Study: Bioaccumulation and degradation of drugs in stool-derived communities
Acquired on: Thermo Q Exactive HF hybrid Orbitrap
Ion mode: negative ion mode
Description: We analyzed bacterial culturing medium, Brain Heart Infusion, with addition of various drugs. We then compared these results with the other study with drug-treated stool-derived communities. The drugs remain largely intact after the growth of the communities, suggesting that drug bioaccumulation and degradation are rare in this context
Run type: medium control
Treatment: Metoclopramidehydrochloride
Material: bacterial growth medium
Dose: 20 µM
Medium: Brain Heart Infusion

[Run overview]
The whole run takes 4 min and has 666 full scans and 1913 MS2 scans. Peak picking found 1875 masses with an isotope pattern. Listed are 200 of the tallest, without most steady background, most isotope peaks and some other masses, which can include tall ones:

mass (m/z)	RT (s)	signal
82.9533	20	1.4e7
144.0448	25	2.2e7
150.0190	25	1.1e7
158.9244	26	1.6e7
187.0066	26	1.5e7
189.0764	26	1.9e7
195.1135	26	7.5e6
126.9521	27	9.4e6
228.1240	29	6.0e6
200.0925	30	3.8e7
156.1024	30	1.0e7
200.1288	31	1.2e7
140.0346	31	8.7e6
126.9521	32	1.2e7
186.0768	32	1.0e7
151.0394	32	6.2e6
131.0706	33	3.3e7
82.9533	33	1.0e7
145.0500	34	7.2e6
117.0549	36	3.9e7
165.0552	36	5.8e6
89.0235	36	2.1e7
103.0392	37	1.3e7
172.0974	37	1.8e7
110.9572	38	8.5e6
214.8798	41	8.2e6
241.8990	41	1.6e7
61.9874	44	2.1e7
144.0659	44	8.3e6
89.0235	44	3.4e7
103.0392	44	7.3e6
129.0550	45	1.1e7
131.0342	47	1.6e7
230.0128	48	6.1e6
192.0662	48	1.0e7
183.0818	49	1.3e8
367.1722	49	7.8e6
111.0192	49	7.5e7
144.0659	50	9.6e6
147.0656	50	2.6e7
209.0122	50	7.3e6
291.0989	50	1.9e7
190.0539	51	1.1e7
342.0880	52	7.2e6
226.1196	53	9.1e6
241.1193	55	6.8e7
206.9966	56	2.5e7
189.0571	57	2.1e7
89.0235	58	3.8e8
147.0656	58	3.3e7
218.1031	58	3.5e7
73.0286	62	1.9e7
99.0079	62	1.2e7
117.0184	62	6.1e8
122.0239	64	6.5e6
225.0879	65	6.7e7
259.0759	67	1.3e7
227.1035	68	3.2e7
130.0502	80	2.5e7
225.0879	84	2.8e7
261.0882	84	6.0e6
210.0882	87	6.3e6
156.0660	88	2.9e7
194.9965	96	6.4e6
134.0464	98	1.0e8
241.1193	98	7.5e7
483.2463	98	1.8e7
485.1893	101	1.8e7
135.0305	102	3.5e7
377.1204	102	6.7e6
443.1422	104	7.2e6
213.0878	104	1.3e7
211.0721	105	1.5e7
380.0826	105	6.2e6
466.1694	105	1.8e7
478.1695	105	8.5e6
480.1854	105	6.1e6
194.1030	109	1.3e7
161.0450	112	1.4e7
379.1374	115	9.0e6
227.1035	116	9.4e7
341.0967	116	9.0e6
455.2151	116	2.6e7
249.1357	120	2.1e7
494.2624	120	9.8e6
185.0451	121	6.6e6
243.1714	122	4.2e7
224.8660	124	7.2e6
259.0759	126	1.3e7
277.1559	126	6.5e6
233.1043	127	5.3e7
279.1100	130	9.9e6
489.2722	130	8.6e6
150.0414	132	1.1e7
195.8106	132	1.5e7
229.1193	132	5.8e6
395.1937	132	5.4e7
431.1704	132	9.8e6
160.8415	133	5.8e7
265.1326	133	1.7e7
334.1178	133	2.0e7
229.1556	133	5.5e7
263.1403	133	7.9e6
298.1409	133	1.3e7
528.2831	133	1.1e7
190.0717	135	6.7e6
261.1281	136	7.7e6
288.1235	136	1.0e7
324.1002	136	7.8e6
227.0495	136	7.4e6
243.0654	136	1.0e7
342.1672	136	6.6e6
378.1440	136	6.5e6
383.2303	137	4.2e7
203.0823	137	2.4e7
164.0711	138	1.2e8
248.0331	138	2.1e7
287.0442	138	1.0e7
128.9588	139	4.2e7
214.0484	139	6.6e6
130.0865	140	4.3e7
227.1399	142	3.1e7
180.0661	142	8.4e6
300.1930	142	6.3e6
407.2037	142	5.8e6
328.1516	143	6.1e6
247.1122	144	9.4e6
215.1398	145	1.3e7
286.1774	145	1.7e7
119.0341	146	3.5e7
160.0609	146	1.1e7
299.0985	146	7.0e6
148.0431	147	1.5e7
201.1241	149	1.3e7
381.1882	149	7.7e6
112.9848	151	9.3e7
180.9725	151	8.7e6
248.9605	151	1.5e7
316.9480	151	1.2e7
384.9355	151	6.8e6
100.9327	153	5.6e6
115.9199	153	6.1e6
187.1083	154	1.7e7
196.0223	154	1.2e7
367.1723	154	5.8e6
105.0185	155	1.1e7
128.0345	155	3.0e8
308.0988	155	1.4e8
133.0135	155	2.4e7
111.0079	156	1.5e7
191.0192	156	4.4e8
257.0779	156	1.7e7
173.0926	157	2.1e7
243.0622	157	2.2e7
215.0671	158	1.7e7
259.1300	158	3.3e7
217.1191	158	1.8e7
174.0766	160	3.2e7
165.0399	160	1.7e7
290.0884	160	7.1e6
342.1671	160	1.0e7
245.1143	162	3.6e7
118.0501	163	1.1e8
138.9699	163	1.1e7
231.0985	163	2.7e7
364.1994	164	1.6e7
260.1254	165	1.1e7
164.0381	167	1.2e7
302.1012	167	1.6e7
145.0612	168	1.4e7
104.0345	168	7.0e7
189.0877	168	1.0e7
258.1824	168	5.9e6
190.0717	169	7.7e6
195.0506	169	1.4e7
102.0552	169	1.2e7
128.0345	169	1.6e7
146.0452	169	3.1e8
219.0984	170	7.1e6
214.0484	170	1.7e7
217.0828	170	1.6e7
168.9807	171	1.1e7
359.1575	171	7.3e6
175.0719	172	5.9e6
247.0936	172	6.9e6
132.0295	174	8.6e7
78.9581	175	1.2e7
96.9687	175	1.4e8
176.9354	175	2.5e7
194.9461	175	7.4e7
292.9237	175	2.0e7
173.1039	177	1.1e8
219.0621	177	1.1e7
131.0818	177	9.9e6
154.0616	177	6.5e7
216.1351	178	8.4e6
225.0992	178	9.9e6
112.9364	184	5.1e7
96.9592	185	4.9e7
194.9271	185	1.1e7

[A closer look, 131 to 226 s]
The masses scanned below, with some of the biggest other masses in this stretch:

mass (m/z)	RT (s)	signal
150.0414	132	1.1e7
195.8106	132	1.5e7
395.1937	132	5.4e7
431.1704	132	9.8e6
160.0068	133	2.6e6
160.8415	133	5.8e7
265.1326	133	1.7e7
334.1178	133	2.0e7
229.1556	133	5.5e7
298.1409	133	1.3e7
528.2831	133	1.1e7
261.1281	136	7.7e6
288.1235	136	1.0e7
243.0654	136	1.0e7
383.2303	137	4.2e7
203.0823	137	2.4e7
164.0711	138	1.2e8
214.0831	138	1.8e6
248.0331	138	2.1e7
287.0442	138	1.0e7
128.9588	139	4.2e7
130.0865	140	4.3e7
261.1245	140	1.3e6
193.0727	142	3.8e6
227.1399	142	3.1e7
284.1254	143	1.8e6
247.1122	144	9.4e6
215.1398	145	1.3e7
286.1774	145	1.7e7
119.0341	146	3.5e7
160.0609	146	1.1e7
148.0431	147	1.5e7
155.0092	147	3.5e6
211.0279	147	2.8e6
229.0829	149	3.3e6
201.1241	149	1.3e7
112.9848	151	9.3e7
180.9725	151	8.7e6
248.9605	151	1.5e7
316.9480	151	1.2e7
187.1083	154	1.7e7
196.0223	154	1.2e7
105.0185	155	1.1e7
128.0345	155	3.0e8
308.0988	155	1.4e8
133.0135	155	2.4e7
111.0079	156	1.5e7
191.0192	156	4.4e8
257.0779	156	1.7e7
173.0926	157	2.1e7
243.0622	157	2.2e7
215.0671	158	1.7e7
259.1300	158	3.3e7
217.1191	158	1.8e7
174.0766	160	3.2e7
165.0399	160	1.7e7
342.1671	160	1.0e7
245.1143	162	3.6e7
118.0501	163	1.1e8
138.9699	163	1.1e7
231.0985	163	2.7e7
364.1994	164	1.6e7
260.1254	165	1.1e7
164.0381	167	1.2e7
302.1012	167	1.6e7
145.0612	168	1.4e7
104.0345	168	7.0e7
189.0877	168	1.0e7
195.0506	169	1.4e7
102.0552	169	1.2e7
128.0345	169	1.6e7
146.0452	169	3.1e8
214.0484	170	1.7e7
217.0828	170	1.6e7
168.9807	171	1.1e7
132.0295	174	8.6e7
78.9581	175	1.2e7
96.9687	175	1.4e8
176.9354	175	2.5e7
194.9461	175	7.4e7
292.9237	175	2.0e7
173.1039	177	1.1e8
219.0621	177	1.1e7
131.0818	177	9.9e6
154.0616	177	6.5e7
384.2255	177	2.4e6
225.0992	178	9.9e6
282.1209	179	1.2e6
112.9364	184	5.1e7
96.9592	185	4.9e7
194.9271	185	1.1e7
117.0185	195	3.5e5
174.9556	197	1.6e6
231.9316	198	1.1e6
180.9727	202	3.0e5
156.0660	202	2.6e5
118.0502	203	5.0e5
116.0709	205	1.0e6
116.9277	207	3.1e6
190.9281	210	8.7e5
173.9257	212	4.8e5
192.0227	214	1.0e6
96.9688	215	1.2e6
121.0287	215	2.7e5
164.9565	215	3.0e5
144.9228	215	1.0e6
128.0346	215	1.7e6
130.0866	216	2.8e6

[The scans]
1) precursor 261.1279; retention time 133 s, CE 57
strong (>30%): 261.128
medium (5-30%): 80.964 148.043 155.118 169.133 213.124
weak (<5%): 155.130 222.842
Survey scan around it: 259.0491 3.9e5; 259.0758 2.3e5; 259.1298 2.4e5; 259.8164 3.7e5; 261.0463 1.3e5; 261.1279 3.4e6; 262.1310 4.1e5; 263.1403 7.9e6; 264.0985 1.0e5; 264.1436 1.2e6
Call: Composition C11H21N2O3S-; not identified further. Class: Carboxylic acids and derivatives.

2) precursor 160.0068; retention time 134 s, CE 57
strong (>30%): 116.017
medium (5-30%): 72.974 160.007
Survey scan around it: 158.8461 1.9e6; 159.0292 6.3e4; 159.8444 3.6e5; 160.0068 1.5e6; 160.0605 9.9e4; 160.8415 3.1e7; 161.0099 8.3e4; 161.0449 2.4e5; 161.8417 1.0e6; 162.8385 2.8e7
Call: Likely formula C5H7NO3S ([M-H]-, ion C5H6NO3S-).
Possible structures for C5H7NO3S [M-H]- (probability): 5-oxothiomorpholine-3-carboxylic acid, O=C1CSCC(C(=O)O)N1, p=14%; 3-sulfanylidenemorpholine-2-carboxylic acid, O=C(O)C1OCCNC1=S, p=3%; none of these, p=83%

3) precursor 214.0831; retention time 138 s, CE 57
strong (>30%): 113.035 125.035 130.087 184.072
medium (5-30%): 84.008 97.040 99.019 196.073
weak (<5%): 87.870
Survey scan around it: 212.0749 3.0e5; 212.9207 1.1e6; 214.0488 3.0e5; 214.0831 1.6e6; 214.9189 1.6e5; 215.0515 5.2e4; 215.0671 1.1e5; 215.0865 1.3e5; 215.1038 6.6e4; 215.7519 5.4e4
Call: Ion formula probably C8H12N3O4-.

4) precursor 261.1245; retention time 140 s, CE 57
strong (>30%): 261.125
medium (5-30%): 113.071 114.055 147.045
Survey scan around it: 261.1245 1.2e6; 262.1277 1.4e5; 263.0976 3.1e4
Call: Composition C14H17N2O3-; not identified further. Class: Carboxylic acids and derivatives.

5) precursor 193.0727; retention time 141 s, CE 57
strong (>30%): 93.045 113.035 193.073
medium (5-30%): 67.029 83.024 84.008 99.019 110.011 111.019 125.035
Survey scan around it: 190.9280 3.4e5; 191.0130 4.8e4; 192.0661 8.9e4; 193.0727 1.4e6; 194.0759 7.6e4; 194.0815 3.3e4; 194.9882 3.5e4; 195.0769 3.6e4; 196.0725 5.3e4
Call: Composition C8H9N4O2-; not identified further. Class: Carboxylic acids and derivatives.

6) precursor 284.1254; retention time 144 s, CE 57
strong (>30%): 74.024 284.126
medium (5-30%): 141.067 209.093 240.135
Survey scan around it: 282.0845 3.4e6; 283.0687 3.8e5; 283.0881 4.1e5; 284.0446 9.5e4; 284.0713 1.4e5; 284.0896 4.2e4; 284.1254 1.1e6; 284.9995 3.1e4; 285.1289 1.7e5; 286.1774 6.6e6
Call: Composition C12H18N3O5-; not identified further.

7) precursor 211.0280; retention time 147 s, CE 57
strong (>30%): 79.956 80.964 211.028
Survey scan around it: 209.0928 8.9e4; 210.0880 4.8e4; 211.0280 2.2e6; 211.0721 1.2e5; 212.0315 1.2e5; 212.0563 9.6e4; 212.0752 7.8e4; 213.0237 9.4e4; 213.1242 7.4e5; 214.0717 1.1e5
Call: Likely formula C6H12O6S ([M-H]-, ion C6H11O6S-).
Possible structures for C6H12O6S [M-H]- (probability): CC1OC(CS(=O)(=O)O)C(O)C1O (in silico), p=8%; CC1(C)OCC(C(O)S(=O)(=O)O)O1, p=4%; none of these, p=88%

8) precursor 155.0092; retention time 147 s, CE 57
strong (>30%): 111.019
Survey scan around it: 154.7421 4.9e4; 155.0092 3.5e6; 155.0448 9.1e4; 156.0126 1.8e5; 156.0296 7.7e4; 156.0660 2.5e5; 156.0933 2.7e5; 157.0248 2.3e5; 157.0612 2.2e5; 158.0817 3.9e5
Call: Likely formula C5H4N2O4 ([M-H]-, ion C5H3N2O4-).
Possible structures for C5H4N2O4 [M-H]- (probability): Orotic acid, O=C(O)c1cc(O)nc(O)n1, p=33%; none of these, p=67%

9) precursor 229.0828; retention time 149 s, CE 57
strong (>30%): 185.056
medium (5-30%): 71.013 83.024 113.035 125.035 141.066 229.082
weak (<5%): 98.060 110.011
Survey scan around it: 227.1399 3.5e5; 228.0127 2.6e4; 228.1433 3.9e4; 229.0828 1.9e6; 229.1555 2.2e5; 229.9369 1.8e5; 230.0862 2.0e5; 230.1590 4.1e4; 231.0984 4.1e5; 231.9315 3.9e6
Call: Likely formula C9H14N2O5 ([M-H]-, ion C9H13N2O5-).
Possible structures for C9H14N2O5 [M-H]- (probability): CC(O)C1NC(=O)C(CCC(=O)O)NC1=O (in silico), p=22%; none of these, p=78%

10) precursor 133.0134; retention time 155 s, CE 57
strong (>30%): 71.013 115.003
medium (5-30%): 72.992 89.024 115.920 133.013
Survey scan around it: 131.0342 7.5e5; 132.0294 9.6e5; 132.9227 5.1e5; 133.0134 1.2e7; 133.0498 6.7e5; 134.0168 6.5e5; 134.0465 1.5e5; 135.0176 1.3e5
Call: Composition C4H5O5-; not identified further. Class: Hydroxy acids and derivatives.

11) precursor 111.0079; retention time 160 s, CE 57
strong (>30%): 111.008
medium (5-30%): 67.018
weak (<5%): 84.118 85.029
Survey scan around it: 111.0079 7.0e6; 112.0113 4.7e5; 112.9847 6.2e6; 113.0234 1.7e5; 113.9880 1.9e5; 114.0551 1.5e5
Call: Likely formula C5H4O3 ([M-H]-, ion C5H3O3-).
Possible structures for C5H4O3 [M-H]- (probability): 3-Furoic acid, O=C(O)c1ccoc1, p=16%; none of these, p=84%

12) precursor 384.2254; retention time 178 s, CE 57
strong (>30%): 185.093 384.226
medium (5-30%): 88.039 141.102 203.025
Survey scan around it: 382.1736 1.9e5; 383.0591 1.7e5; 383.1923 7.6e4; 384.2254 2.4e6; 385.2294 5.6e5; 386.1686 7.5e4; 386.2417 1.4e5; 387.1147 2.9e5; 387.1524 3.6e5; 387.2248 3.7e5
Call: Likely formula C17H31N5O5 ([M-H]-, ion C17H30N5O5-). Class: Polypeptides.
Possible structures for C17H31N5O5 [M-H]- (probability): CC(NC(=O)C1CCCN1C(=O)C(C)NC(=O)C(N)CCCCN)C(=O)O (in silico), p=11%; CC(N)C(=O)NC(CCCCN)C(=O)N1CCCC1C(=O)NC(C)C(=O)O (in silico), p=4%; none of these, p=85%

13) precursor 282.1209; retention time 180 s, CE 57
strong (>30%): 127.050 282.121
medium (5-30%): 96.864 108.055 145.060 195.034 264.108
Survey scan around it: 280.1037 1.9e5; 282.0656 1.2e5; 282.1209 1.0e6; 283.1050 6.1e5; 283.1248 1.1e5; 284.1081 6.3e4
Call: Likely formula C11H17N5O4 ([M-H]-, ion C11H16N5O4-). Class: Carboxylic acids and derivatives.
Possible structures for C11H17N5O4 [M-H]- (probability): Histidylglutamine, NC(=O)CCC(NC(=O)C(N)Cc1c[nH]cn1)C(=O)O, p=48%; none of these, p=52%

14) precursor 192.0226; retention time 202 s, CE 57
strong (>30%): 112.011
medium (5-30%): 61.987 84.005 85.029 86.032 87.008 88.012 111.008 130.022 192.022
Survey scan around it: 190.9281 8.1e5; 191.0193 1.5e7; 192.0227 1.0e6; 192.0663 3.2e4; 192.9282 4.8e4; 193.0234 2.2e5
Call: Composition C6H7O7-; not identified further. What was isolated is the M+1 isotope of that ion.

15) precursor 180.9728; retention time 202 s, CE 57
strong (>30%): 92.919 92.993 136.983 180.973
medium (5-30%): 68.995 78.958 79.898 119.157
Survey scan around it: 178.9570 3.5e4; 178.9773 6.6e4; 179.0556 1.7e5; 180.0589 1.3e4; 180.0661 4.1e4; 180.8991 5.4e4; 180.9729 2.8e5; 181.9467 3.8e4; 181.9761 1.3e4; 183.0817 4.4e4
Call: Mass differences fit CO2 to 136.983. [M-H+HCOONa]- of C2HF3O2, probably Trifluoroacetic acid, O=C(O)C(F)(F)F. Class: Carboxylic acids and derivatives. Another ion of the same compound would help confirm this.

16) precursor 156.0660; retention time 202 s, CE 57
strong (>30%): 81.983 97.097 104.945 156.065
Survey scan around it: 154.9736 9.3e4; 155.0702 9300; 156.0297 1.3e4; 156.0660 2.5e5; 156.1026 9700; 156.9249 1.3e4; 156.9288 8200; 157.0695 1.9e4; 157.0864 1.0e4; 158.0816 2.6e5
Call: Ion formula probably C7H10NO3-. Much of the strong signal is not assigned to this ion.

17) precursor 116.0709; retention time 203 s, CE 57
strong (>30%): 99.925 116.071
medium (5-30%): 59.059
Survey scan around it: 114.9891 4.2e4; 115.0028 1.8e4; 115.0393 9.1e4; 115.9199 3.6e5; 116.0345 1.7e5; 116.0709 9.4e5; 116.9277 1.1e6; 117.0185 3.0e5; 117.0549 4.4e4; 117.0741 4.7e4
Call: Composition C5H10NO2-; not identified further. A better scan would help confirm this.

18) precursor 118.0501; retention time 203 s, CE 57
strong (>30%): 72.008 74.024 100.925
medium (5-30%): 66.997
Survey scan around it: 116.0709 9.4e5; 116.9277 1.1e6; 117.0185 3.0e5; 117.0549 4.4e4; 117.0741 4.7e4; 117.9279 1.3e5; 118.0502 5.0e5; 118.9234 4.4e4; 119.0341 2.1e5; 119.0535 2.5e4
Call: Mass differences fit C2H6O to 72.008. Composition C4H8NO3-; not identified further.

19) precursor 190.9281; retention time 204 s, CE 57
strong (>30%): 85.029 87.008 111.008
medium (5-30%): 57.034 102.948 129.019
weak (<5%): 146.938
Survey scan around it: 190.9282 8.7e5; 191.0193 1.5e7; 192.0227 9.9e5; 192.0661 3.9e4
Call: Reads as inorganic or metal-containing ion. A better scan would help confirm this. The spectrum may be mixed.

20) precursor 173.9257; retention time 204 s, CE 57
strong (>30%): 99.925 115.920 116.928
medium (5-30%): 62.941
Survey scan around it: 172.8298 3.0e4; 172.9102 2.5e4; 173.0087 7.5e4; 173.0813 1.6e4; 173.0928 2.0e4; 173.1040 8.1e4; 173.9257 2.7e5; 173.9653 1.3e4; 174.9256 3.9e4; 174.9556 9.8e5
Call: Reads as metal adduct ion.

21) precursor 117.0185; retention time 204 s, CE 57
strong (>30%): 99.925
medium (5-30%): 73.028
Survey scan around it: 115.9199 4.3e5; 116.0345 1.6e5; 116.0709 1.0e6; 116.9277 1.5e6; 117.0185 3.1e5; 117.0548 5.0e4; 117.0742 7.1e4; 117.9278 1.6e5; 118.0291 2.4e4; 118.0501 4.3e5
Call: Composition C4H5O4-; not identified further. The spectrum may be mixed.

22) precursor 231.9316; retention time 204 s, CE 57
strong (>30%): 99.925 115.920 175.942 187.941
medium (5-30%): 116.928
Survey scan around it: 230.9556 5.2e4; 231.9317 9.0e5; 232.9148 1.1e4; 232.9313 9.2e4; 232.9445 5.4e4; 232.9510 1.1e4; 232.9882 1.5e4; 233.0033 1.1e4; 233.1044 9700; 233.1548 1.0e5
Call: Reads as inorganic or metal-containing ion.

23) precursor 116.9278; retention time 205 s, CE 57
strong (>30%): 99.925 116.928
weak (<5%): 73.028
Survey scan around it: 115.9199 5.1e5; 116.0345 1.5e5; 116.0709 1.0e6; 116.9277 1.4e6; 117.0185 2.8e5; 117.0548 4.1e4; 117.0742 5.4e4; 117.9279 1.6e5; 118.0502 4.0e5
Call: Reads as inorganic or metal-containing ion.

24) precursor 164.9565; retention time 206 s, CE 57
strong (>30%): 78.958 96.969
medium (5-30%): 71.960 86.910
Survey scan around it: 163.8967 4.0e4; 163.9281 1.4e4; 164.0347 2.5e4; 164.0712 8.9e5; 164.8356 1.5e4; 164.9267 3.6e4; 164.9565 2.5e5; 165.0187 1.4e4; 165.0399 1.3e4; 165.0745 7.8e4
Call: Reads as inorganic or metal-containing ion.

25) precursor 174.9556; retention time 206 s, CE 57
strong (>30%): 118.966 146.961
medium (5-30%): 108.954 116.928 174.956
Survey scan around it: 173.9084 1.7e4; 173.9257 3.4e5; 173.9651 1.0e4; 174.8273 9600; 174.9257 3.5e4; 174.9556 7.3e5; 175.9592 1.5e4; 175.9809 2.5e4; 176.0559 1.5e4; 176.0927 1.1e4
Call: Probably not a sample metabolite as such: calcium adduct ion, CaC3H3O6-.

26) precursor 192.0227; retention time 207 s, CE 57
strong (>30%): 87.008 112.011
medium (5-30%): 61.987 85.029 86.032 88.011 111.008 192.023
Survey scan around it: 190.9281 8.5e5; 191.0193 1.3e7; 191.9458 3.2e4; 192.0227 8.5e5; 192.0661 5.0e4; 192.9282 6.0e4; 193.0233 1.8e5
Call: Composition C6H7O7-; not identified further. What was isolated is the M+1 isotope of that ion.

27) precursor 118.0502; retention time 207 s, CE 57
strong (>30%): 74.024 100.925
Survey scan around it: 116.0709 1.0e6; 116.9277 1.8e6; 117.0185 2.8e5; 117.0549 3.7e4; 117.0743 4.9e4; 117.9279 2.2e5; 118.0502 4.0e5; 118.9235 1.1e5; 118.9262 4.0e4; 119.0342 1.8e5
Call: Composition C4H8NO3-; not identified further. A better scan would help confirm this.

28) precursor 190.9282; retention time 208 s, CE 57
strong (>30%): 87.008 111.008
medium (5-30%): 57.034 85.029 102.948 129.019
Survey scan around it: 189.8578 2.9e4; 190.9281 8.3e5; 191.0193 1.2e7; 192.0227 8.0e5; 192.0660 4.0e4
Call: Reads as inorganic or metal-containing ion. A better scan would help confirm this. The spectrum may be mixed.

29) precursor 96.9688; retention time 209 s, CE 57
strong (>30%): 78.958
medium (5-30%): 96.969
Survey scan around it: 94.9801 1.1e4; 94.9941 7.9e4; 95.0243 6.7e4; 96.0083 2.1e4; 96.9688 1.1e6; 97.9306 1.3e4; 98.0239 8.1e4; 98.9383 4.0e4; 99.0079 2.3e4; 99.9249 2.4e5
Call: Mass differences fit H2O to 78.958. Ion formula probably CH2ClO3-. A better scan would help confirm this.

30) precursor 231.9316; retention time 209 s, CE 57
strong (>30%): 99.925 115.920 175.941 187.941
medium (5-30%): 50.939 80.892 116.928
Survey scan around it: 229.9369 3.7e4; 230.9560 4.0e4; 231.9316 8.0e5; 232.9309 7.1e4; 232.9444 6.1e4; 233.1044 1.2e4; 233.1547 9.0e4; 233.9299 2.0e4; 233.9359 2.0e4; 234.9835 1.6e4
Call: Reads as inorganic or metal-containing ion.

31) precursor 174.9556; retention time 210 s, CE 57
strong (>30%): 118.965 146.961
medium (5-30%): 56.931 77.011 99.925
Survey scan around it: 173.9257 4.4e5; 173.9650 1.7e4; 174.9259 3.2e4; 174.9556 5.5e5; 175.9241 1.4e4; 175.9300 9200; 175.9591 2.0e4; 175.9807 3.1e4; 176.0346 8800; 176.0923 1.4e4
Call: Probably not a sample metabolite as such: calcium adduct ion, CaC3H3O6-.

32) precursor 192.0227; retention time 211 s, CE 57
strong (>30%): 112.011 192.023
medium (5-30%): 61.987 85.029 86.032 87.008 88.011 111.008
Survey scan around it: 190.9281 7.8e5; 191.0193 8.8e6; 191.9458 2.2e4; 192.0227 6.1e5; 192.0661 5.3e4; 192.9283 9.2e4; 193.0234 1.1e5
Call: Composition C6H7O7-; not identified further. What was isolated is the M+1 isotope of that ion.

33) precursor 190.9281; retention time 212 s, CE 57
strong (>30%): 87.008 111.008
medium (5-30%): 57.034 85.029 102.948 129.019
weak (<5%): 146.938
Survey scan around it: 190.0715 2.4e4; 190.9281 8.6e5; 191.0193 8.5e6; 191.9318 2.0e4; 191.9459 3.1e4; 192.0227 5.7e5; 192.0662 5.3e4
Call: Reads as inorganic or metal-containing ion. A better scan would help confirm this. The spectrum may be mixed.

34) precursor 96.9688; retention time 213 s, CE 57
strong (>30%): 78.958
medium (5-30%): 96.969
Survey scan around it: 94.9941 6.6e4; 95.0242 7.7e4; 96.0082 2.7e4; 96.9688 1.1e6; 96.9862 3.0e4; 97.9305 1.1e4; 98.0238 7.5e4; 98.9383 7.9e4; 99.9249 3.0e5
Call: Mass differences fit H2O to 78.958. Ion formula probably CH2ClO3-. A better scan would help confirm this.

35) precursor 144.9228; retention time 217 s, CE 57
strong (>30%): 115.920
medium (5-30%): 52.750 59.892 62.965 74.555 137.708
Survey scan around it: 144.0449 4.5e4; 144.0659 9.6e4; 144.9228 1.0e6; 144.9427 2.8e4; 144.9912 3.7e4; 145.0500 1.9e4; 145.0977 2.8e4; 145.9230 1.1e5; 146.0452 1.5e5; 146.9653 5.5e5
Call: Probably not a sample metabolite as such: iron adduct ion, FeC2HO4-. A better scan would help confirm this.

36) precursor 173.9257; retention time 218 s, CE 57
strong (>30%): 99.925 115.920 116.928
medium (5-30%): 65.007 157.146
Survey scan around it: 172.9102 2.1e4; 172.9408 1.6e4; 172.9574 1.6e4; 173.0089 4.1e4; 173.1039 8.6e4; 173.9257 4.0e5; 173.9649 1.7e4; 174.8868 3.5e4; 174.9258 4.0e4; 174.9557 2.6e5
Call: Reads as metal adduct ion.

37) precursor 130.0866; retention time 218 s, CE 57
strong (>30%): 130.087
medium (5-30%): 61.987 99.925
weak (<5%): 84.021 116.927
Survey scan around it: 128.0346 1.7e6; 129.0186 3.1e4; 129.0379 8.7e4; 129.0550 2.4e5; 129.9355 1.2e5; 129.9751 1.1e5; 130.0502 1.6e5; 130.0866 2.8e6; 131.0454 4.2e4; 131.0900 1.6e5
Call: Ion formula probably C6H12NO2-.

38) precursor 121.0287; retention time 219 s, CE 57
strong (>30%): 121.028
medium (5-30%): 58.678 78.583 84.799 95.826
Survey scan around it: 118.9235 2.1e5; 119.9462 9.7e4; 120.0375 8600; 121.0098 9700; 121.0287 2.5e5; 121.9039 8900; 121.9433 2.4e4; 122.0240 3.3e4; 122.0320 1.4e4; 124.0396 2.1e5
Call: Ion formula probably C7H5O2-. Possibly formed in the source.

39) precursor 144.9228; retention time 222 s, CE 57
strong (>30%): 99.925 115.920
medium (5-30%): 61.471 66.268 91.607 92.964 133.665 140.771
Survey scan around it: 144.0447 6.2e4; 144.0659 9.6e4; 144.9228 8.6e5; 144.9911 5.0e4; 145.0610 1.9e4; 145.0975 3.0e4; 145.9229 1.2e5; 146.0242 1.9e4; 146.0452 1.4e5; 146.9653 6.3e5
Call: Probably not a sample metabolite as such: iron adduct ion, FeC2HO4-. A better scan would help confirm this.

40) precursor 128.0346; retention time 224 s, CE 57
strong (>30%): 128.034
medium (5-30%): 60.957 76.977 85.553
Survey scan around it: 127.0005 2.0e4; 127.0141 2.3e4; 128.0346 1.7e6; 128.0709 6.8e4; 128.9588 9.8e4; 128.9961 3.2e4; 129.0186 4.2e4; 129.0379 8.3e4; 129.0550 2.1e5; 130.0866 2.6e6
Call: Ion formula probably C5H6NO3-. A better scan would help confirm this.

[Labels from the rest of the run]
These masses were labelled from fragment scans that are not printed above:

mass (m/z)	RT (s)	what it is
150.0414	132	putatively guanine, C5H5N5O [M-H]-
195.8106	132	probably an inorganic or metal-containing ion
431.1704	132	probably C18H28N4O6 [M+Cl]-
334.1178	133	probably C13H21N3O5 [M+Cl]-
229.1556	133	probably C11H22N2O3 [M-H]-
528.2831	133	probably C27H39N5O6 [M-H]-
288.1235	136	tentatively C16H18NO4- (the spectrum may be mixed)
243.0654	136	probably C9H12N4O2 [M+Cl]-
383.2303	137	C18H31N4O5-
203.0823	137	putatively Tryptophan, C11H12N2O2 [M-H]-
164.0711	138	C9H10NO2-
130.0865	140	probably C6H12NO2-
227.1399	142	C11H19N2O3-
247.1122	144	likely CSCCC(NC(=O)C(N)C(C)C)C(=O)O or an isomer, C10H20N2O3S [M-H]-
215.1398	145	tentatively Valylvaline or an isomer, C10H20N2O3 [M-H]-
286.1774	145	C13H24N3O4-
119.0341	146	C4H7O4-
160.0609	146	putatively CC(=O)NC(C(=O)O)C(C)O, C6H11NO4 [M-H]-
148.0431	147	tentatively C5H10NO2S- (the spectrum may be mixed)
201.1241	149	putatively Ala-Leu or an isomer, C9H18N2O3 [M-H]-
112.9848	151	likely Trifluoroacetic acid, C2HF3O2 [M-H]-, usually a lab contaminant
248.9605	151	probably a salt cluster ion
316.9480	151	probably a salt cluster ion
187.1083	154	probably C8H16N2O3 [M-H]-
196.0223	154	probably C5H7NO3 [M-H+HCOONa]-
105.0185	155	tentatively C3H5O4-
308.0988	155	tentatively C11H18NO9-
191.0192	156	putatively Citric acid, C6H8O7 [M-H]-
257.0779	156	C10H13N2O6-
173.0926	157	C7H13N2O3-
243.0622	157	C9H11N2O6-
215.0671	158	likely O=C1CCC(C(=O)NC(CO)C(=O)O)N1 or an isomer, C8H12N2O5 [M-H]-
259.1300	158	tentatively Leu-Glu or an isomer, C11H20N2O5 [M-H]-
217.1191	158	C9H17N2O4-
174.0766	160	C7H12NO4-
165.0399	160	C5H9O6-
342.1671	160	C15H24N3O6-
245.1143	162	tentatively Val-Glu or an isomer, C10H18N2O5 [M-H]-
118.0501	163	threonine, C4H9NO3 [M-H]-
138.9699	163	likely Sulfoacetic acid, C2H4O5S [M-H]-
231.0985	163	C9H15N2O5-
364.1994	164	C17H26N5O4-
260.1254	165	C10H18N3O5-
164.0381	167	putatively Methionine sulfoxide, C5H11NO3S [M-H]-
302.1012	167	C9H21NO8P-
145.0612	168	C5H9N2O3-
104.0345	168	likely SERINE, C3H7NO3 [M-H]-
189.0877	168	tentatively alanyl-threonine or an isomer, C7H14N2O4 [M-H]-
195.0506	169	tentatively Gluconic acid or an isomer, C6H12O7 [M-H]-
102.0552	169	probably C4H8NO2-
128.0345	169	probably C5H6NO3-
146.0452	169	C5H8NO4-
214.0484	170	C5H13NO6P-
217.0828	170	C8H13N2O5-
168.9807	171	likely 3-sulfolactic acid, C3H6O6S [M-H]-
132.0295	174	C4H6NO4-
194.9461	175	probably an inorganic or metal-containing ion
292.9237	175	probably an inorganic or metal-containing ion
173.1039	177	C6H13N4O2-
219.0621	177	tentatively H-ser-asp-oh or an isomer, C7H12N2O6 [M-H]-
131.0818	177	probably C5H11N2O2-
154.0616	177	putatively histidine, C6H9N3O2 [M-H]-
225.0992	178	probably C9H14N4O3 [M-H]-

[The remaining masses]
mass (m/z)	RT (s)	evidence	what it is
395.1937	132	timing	probably [M-H]- of the molecule that gives 431.1704 (C18H28N4O6)
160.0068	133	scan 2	probably C5H7NO3S [M-H]-
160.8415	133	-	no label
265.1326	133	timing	probably [M+Cl]- of the molecule that gives 229.1556 (C11H22N2O3)
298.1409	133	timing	probably [M-H]- of the molecule that gives 334.1178 (C13H21N3O5)
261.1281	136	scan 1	C11H21N2O3S-
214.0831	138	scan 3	tentatively C8H12N3O4-
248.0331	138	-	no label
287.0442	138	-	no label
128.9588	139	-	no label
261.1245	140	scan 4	C14H17N2O3-
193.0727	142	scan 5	C8H9N4O2-
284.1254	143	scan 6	C12H18N3O5-
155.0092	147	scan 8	probably C5H4N2O4 [M-H]-
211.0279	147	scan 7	probably C6H12O6S [M-H]-
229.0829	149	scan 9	probably C9H14N2O5 [M-H]-
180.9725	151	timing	probably [M-H+HCOONa]- of the molecule that gives 112.9848 (likely Trifluoroacetic acid), usually a lab contaminant
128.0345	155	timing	probably [M-H]- of the molecule that gives 196.0223 (C5H7NO3)
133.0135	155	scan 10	C4H5O5-
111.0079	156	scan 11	probably C5H4O3 [M-H]-
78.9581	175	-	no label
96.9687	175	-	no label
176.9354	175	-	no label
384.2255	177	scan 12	probably C17H31N5O5 [M-H]-
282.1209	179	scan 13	probably C11H17N5O4 [M-H]-
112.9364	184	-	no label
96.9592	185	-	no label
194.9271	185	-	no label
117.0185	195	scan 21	probably C4H5O4- (the spectrum may be mixed)
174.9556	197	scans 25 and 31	probably a calcium adduct ion
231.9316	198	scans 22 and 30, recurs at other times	probably an inorganic or metal-containing ion (perhaps background, or a peak's tail)
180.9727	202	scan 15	likely Trifluoroacetic acid, C2HF3O2 [M-H+HCOONa]-, usually a lab contaminant
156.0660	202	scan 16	tentatively C7H10NO3- (the spectrum may be mixed)
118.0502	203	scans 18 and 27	probably C4H8NO3-
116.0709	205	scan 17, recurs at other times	probably C5H10NO2- (perhaps background, or a peak's tail)
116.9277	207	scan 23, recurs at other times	probably an inorganic or metal-containing ion (perhaps background, or a peak's tail)
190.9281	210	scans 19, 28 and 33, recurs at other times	probably an inorganic or metal-containing ion (perhaps background, or a peak's tail)
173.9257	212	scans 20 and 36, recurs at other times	probably a metal adduct ion (perhaps background, or a peak's tail)
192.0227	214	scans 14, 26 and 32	perhaps an isotope peak of C6H7O7-
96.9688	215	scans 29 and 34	tentatively CH2ClO3-
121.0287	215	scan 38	tentatively C7H5O2-
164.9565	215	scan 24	probably an inorganic or metal-containing ion
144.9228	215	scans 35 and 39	probably an iron adduct ion
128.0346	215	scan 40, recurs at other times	tentatively C5H6NO3- (perhaps background, or a peak's tail)
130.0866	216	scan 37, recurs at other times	tentatively C6H12NO2- (perhaps background, or a peak's tail)

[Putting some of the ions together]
- At 132 s, 2 masses probably come from one molecule, C18H28N4O6: 431.1704 [M+Cl]- and 395.1937 [M-H]-.
- At 133 s, 2 masses probably come from one molecule, C13H21N3O5: 334.1178 [M+Cl]- and 298.1409 [M-H]-.
- At 133 s, 2 masses probably come from one molecule, C11H22N2O3: 229.1556 [M-H]- and 265.1326 [M+Cl]-.
- At 151 s, 2 masses probably come from one molecule, likely Trifluoroacetic acid (C2HF3O2), usually a lab contaminant: 112.9848 [M-H]- and 180.9725 [M-H+HCOONa]-.
- At 154 s, 2 masses probably come from one molecule, C5H7NO3: 196.0223 [M-H+HCOONa]- and 128.0345 [M-H]-.